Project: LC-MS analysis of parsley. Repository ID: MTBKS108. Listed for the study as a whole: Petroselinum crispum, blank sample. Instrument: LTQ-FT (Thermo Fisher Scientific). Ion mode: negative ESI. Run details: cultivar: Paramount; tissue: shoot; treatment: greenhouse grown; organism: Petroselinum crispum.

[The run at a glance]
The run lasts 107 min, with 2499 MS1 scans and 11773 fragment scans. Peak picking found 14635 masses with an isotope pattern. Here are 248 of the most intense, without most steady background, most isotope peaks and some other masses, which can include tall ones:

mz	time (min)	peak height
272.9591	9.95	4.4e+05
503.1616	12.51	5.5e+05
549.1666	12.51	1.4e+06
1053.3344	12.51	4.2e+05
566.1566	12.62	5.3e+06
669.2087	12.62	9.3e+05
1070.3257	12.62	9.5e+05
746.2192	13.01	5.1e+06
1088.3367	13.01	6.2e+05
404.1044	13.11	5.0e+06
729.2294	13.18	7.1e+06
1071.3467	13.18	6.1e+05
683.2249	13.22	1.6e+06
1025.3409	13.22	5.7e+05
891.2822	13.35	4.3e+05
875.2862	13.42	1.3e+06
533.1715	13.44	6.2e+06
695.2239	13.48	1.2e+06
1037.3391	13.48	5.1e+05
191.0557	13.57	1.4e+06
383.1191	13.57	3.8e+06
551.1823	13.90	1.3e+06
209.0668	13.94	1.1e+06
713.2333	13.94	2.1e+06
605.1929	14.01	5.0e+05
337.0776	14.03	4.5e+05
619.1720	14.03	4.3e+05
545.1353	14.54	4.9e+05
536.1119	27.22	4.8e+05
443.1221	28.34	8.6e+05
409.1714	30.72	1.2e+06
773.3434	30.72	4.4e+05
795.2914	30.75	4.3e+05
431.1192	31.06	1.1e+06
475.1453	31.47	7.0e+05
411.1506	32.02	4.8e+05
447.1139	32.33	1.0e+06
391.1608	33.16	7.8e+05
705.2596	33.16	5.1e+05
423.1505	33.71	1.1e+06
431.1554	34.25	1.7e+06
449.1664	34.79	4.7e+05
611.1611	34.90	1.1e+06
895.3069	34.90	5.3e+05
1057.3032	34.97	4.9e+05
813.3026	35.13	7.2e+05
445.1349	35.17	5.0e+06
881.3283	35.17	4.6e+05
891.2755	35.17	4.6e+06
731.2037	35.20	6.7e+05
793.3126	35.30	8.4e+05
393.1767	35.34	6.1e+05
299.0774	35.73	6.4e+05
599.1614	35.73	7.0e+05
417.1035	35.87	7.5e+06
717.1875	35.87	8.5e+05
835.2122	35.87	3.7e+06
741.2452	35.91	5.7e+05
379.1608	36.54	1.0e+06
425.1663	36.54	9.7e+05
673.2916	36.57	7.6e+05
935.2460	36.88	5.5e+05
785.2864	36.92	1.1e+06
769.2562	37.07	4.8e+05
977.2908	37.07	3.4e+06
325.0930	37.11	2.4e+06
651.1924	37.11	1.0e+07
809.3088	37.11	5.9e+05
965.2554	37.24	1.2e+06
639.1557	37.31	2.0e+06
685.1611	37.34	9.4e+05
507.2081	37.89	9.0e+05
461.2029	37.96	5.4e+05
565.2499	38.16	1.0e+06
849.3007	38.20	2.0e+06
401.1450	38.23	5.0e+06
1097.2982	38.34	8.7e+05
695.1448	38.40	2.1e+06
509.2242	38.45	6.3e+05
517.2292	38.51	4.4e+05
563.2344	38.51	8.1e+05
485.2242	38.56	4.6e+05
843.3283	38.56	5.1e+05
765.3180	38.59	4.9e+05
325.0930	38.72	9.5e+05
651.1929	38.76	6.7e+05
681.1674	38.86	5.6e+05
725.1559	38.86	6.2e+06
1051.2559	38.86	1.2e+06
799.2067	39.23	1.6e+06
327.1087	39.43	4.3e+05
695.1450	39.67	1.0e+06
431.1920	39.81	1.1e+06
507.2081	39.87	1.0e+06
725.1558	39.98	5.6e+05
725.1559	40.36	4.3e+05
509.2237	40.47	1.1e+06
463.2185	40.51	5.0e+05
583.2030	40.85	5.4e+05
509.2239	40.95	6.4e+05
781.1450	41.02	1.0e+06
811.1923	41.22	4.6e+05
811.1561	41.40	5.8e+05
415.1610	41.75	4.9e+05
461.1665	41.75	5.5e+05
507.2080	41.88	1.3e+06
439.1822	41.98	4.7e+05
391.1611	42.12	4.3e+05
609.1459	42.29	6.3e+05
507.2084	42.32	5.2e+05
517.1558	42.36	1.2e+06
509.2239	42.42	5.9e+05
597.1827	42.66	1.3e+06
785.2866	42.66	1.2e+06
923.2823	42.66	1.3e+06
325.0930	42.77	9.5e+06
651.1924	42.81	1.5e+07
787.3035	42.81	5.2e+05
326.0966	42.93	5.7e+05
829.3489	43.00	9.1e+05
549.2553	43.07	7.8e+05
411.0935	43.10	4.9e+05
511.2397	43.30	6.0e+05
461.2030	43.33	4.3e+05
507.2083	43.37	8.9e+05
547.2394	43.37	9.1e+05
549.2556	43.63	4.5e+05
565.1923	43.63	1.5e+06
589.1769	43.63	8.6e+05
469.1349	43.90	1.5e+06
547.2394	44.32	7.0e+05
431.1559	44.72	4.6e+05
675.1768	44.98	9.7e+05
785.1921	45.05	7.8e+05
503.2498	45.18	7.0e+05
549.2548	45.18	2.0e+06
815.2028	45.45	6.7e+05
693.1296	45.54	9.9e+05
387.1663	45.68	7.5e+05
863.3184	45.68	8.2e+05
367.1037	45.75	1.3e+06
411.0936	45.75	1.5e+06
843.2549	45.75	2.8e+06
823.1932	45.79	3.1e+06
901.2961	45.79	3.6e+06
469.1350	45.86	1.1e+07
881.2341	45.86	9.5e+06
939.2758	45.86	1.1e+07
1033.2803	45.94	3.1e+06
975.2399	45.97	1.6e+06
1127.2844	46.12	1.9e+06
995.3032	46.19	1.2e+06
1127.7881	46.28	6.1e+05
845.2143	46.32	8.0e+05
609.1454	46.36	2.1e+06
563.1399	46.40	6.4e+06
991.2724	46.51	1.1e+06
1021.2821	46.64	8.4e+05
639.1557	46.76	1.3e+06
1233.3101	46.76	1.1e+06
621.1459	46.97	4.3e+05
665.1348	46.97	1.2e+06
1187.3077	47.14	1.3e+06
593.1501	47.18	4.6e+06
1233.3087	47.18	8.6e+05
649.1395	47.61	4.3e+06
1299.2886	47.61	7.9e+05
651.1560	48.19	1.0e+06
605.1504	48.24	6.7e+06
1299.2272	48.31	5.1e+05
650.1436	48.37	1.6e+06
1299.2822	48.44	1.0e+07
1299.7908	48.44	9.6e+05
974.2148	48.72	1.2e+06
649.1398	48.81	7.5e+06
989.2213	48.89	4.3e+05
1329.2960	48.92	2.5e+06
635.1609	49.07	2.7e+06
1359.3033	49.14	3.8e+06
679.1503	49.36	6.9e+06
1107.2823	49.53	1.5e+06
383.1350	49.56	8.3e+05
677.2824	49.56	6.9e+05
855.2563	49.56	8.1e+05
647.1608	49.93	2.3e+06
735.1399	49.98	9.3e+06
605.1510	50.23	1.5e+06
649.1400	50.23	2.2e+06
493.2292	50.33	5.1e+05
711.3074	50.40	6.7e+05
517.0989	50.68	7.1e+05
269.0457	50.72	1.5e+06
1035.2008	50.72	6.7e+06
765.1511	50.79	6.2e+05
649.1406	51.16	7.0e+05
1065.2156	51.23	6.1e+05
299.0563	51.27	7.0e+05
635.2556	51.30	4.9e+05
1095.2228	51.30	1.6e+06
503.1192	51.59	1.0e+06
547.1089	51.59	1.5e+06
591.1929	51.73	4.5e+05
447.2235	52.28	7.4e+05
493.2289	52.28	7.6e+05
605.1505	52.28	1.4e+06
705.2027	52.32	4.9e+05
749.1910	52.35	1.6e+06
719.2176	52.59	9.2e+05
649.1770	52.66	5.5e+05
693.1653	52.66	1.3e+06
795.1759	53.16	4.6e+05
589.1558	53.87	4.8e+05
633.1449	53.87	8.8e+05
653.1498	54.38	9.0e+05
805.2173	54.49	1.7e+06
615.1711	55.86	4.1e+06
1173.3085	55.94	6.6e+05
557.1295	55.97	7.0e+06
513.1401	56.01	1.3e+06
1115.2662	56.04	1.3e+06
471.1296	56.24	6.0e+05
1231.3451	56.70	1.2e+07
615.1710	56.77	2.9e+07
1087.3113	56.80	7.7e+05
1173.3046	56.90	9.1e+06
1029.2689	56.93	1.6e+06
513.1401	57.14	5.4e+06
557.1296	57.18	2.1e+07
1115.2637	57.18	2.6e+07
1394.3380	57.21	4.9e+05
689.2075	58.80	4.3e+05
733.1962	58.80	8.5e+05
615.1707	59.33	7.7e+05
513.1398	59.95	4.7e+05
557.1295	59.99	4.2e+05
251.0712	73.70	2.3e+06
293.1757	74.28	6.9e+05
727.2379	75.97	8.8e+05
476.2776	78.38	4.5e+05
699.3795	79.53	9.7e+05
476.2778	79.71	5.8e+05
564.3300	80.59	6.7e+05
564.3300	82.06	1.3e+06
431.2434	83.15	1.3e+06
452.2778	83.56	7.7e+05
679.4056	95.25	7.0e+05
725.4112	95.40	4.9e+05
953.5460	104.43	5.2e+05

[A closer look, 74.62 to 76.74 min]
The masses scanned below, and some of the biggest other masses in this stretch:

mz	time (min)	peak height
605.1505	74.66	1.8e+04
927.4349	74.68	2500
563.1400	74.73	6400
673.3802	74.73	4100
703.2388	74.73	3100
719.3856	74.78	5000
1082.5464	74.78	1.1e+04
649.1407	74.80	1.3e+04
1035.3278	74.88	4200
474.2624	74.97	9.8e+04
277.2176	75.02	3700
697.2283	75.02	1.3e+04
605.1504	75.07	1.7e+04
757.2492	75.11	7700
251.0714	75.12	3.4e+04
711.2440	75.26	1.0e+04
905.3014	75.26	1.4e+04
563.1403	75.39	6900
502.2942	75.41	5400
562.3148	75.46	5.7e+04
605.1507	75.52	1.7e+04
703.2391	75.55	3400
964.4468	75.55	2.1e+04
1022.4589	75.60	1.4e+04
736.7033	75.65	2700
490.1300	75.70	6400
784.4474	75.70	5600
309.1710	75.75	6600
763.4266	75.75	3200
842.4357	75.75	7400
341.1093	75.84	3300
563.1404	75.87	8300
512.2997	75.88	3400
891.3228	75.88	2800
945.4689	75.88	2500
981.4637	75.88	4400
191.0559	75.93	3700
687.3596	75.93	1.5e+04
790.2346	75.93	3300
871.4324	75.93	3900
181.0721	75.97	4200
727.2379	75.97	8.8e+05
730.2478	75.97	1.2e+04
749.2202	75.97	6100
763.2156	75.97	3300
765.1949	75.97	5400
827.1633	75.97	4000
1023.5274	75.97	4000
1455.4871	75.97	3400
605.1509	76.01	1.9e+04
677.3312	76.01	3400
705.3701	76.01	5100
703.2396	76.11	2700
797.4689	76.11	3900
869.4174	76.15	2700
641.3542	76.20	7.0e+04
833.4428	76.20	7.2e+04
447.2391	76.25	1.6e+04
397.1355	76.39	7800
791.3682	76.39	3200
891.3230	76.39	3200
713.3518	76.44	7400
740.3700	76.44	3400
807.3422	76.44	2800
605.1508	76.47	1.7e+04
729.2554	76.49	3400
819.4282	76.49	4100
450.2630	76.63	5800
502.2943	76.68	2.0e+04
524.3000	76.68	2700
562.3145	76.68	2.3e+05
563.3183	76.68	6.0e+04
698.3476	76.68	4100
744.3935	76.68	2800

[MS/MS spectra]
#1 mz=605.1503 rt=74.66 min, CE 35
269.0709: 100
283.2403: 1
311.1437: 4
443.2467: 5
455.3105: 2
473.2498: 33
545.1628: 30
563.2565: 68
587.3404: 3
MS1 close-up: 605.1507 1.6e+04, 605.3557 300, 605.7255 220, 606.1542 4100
Tentative composition C28H29O15-. This scan alone may not settle the call. Much of the strong signal is not assigned to this ion.

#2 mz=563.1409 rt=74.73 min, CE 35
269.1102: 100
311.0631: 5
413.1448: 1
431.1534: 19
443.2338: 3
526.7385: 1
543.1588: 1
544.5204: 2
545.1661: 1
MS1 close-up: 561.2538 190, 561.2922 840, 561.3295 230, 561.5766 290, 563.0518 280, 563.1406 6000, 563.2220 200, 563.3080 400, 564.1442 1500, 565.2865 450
Tentative composition C26H27O14-. This scan alone may not settle the call. Much of the strong signal is not assigned to this ion.

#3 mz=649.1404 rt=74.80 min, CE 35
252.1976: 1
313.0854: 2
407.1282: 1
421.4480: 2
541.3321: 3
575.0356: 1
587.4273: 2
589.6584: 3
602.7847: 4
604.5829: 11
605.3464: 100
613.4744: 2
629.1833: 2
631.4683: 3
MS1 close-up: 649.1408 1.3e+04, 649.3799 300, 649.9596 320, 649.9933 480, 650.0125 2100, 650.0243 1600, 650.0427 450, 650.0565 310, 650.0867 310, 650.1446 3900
Tentative composition C29H29O17-. This scan alone may not settle the call. Much of the strong signal is not assigned to this ion.

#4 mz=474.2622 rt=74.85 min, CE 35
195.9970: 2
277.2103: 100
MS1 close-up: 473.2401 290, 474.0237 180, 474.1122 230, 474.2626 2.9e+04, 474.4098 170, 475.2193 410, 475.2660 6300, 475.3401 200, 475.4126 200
A weak lead: LPE 18:3, C23H42NO7P, [M-H]-. This scan alone may not settle the call.

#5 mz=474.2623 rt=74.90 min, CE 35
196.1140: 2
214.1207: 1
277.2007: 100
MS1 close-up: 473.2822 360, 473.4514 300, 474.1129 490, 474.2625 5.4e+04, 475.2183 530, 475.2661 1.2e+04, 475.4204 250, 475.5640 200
Tentative composition C23H41NO7P-. This scan alone may not settle the call.

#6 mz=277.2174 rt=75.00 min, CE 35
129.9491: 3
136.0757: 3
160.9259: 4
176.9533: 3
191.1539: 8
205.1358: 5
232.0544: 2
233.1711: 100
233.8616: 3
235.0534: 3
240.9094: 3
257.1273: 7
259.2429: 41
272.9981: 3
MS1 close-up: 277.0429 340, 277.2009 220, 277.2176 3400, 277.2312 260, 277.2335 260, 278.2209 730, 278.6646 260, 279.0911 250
Tentative composition C18H29O2-. Much of the strong signal is not assigned to this ion.

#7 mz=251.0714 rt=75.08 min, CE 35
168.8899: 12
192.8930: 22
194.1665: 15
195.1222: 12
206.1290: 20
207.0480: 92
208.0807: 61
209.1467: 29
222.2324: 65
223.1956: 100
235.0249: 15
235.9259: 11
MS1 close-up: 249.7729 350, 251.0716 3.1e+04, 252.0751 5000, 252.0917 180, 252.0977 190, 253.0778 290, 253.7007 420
Tentative composition C16H11O3-. This scan alone may not settle the call.

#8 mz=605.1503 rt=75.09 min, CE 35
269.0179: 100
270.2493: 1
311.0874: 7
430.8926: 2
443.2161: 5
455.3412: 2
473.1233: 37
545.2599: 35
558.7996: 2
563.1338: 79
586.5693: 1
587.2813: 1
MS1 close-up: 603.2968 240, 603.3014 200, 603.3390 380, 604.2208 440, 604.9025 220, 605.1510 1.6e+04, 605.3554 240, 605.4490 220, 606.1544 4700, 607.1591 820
Tentative composition C28H29O15-. This scan alone may not settle the call. Much of the strong signal is not assigned to this ion.

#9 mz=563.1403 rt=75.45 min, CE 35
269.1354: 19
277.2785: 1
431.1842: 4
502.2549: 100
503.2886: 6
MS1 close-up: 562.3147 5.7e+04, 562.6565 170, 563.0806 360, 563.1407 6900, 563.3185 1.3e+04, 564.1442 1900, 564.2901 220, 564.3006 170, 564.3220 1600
Tentative composition C26H27O14-. This scan alone may not settle the call. Much of the strong signal is not assigned to this ion. The spectrum may be mixed.

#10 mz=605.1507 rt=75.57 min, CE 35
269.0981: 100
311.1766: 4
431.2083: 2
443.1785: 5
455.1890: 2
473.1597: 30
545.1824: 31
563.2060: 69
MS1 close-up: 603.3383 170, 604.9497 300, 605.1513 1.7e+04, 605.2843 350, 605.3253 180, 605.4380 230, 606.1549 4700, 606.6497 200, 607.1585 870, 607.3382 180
Tentative composition C28H29O15-. This scan alone may not settle the call. Much of the strong signal is not assigned to this ion.

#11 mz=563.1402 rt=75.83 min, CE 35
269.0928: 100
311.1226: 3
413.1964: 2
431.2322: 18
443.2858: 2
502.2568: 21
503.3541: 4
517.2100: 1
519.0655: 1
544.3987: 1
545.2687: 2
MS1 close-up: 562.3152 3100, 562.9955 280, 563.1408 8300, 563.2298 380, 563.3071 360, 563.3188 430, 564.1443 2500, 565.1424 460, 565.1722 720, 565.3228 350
Tentative composition C26H27O14-. This scan alone may not settle the call. Much of the strong signal is not assigned to this ion.

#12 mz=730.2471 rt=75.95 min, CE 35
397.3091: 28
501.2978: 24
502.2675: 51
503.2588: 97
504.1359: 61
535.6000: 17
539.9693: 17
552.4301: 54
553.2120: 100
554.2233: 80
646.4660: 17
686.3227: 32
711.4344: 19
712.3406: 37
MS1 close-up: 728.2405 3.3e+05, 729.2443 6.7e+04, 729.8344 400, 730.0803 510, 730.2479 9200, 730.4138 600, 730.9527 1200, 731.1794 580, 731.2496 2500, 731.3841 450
Formula candidates: C25H50NO19P2-, score 0.44.

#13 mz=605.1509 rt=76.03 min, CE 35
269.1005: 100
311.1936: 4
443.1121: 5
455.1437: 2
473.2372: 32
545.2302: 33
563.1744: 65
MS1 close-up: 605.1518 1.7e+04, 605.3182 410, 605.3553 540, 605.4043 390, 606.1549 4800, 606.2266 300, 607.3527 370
The ion is C28H29O15-. This scan alone may not settle the call. Much of the strong signal is not assigned to this ion.

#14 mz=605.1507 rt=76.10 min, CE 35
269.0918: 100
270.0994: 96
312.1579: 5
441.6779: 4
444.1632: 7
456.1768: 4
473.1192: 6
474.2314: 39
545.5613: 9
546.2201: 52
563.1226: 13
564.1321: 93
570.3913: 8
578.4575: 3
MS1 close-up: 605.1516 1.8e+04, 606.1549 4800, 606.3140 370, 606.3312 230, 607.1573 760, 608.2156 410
The ion is C28H29O15-. This scan alone may not settle the call. Much of the strong signal is not assigned to this ion.

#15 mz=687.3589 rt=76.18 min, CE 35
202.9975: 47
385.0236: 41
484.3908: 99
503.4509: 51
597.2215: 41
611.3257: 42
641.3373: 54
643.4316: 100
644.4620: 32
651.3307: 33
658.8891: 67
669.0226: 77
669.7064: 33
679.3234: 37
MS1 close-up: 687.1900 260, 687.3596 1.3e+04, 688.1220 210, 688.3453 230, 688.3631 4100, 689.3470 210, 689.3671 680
Tentative composition C34H55O14-. Much of the strong signal is not assigned to this ion.

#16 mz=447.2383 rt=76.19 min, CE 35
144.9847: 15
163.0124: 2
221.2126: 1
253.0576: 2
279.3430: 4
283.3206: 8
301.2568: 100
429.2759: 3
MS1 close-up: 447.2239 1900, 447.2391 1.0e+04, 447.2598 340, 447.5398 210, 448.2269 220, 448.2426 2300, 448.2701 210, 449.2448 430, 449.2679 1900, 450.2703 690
Tentative composition C25H35O7-. This scan alone may not settle the call. Much of the strong signal is not assigned to this ion.

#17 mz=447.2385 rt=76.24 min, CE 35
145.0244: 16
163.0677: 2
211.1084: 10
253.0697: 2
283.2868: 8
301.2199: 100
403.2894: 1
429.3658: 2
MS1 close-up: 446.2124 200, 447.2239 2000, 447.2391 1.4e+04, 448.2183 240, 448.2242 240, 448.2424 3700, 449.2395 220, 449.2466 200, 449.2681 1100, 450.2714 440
Tentative composition C25H35O7-. This scan alone may not settle the call.

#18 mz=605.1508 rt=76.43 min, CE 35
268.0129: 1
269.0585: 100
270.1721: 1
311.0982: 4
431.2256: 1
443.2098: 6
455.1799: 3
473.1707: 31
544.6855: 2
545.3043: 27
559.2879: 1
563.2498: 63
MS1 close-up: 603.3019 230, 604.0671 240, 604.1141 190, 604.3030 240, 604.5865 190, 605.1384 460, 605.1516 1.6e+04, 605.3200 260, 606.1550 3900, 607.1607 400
Tentative composition C28H29O15-. This scan alone may not settle the call. Much of the strong signal is not assigned to this ion.

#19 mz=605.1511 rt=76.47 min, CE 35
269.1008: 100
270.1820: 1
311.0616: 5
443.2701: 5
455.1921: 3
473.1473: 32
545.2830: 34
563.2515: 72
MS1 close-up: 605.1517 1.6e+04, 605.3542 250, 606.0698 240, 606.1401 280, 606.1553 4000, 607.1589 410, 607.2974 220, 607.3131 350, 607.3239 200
Tentative composition C28H29O15-. This scan alone may not settle the call.

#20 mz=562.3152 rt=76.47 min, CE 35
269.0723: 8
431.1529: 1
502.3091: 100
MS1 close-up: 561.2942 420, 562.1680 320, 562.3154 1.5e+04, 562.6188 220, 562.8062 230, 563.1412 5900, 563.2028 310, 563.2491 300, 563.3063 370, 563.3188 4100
Tentative composition C27H49NO9P-. This scan alone may not settle the call.

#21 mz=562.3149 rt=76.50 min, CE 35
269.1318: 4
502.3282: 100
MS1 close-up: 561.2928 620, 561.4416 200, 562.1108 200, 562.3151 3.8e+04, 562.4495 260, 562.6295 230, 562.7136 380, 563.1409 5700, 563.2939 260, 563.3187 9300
Tentative composition C27H49NO9P-. This scan alone may not settle the call.
Peak assignments:
269.1318 C14H22O3P-

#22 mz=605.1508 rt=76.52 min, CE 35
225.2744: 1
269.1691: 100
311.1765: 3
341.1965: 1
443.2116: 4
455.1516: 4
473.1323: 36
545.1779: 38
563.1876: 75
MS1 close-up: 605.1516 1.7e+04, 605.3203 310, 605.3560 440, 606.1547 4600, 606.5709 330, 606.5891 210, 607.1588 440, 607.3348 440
Tentative composition C28H29O15-. This scan alone may not settle the call. Much of the strong signal is not assigned to this ion.

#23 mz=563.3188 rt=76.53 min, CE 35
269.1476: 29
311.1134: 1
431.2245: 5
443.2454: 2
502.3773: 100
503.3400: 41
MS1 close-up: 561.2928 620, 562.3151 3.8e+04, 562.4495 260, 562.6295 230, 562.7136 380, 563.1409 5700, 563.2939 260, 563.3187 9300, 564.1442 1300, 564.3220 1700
Tentative composition C27H49NO9P-. The selected precursor is its M+1 isotope peak.

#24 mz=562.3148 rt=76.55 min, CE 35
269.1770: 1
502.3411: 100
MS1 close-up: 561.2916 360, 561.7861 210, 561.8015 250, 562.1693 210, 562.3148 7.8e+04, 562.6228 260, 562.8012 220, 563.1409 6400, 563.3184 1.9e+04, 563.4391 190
Tentative composition C27H49NO9P-. This scan alone may not settle the call.

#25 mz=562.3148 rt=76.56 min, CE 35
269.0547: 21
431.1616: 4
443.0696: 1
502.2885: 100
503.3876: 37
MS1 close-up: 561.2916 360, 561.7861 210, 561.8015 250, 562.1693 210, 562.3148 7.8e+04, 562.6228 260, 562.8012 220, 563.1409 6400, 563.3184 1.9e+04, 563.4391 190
Tentative composition C27H49NO9P-. Much of the strong signal is not assigned to this ion.

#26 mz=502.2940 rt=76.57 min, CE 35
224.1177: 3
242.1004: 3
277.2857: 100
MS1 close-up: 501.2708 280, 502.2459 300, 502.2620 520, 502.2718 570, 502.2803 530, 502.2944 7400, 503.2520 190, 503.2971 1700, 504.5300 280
Tentative composition C25H45NO7P-. Another ion of the same compound would help confirm this.

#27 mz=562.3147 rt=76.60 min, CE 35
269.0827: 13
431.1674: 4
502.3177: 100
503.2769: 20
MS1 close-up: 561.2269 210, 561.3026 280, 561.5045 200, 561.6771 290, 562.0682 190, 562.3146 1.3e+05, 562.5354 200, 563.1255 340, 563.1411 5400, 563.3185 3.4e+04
Tentative composition C27H49NO9P-. This scan alone may not settle the call.

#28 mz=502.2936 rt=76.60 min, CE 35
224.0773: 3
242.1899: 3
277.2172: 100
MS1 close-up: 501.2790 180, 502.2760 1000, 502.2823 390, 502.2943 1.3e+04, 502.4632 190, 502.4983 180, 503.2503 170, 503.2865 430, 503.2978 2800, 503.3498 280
Tentative composition C25H45NO7P-. Another ion of the same compound would help confirm this.
Peak assignments:
277.2172 C18H29O2-

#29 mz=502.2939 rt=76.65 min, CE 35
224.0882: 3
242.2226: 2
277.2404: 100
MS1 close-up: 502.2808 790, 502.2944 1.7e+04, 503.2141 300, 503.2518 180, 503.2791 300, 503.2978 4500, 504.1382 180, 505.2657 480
Tentative composition C25H45NO7P-. Another ion of the same compound would help confirm this.
Peak assignments:
277.2404 C18H31NO-•

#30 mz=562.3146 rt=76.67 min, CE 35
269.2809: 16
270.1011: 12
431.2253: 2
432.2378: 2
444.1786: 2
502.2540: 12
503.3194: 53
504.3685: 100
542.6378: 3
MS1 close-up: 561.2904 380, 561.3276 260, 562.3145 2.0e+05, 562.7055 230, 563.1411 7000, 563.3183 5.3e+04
Tentative composition C27H49NO9P-. This scan alone may not settle the call. Much of the strong signal is not assigned to this ion.

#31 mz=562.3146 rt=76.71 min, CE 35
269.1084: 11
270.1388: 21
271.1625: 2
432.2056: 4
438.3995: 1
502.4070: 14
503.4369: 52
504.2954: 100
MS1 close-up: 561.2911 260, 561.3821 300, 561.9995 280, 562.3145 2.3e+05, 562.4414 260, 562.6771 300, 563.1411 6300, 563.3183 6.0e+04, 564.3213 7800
Tentative composition C27H49NO9P-. This scan alone may not settle the call. Much of the strong signal is not assigned to this ion.

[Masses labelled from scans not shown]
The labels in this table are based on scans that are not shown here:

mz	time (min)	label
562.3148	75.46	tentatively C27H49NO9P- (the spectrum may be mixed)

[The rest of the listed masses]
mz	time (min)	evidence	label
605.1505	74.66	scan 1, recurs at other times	tentatively C28H29O15- (the spectrum may be mixed) (perhaps background, or a peak's tail)
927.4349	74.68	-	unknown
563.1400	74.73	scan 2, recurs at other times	tentatively C26H27O14- (the spectrum may be mixed) (perhaps background, or a peak's tail)
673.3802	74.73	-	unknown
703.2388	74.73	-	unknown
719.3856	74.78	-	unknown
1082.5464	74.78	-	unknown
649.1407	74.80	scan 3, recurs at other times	tentatively C29H29O17- (the spectrum may be mixed) (perhaps background, or a peak's tail)
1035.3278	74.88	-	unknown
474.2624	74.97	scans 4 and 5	tentatively LPE 18:3, C23H42NO7P [M-H]-
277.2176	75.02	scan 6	tentatively C18H29O2- (the spectrum may be mixed)
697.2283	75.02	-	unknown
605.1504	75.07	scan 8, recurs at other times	tentatively C28H29O15- (the spectrum may be mixed) (perhaps background, or a peak's tail)
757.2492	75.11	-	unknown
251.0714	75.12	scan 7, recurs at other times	tentatively C16H11O3- (perhaps background, or a peak's tail)
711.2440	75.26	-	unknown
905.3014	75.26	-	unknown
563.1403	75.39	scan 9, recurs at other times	tentatively C26H27O14- (the spectrum may be mixed) (perhaps background, or a peak's tail)
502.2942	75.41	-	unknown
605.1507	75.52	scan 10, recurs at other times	tentatively C28H29O15- (the spectrum may be mixed) (perhaps background, or a peak's tail)
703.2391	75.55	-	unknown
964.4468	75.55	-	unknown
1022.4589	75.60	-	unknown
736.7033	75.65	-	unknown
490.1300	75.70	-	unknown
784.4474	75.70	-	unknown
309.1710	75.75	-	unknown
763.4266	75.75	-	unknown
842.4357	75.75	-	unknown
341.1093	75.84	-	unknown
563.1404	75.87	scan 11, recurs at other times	tentatively C26H27O14- (the spectrum may be mixed) (perhaps background, or a peak's tail)
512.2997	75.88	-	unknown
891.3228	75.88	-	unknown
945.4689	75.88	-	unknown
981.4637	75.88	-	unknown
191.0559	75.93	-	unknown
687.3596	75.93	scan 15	tentatively C34H55O14- (the spectrum may be mixed)
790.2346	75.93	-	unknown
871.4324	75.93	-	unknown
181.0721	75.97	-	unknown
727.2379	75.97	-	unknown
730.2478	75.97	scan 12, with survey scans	probably an isotope peak of 727.2379
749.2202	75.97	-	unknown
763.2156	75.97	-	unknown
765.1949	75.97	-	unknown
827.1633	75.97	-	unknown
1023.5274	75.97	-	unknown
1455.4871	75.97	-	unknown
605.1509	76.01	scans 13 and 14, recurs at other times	probably C28H29O15- (the spectrum may be mixed) (perhaps background, or a peak's tail)
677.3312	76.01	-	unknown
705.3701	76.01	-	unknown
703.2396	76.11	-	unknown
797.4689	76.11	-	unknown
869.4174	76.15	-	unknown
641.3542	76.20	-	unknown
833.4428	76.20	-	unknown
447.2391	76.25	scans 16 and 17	tentatively C25H35O7- (the spectrum may be mixed)
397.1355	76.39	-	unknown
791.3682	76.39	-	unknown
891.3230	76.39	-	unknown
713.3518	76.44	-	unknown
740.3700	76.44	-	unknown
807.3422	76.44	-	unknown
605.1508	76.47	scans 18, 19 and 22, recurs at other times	tentatively C28H29O15- (the spectrum may be mixed) (perhaps background, or a peak's tail)
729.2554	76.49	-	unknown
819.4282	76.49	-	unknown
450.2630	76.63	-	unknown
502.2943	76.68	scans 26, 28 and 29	tentatively C25H45NO7P-
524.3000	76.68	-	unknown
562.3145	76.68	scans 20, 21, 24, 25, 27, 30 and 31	tentatively C27H49NO9P-
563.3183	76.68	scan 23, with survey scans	probably an isotope peak of 562.3145
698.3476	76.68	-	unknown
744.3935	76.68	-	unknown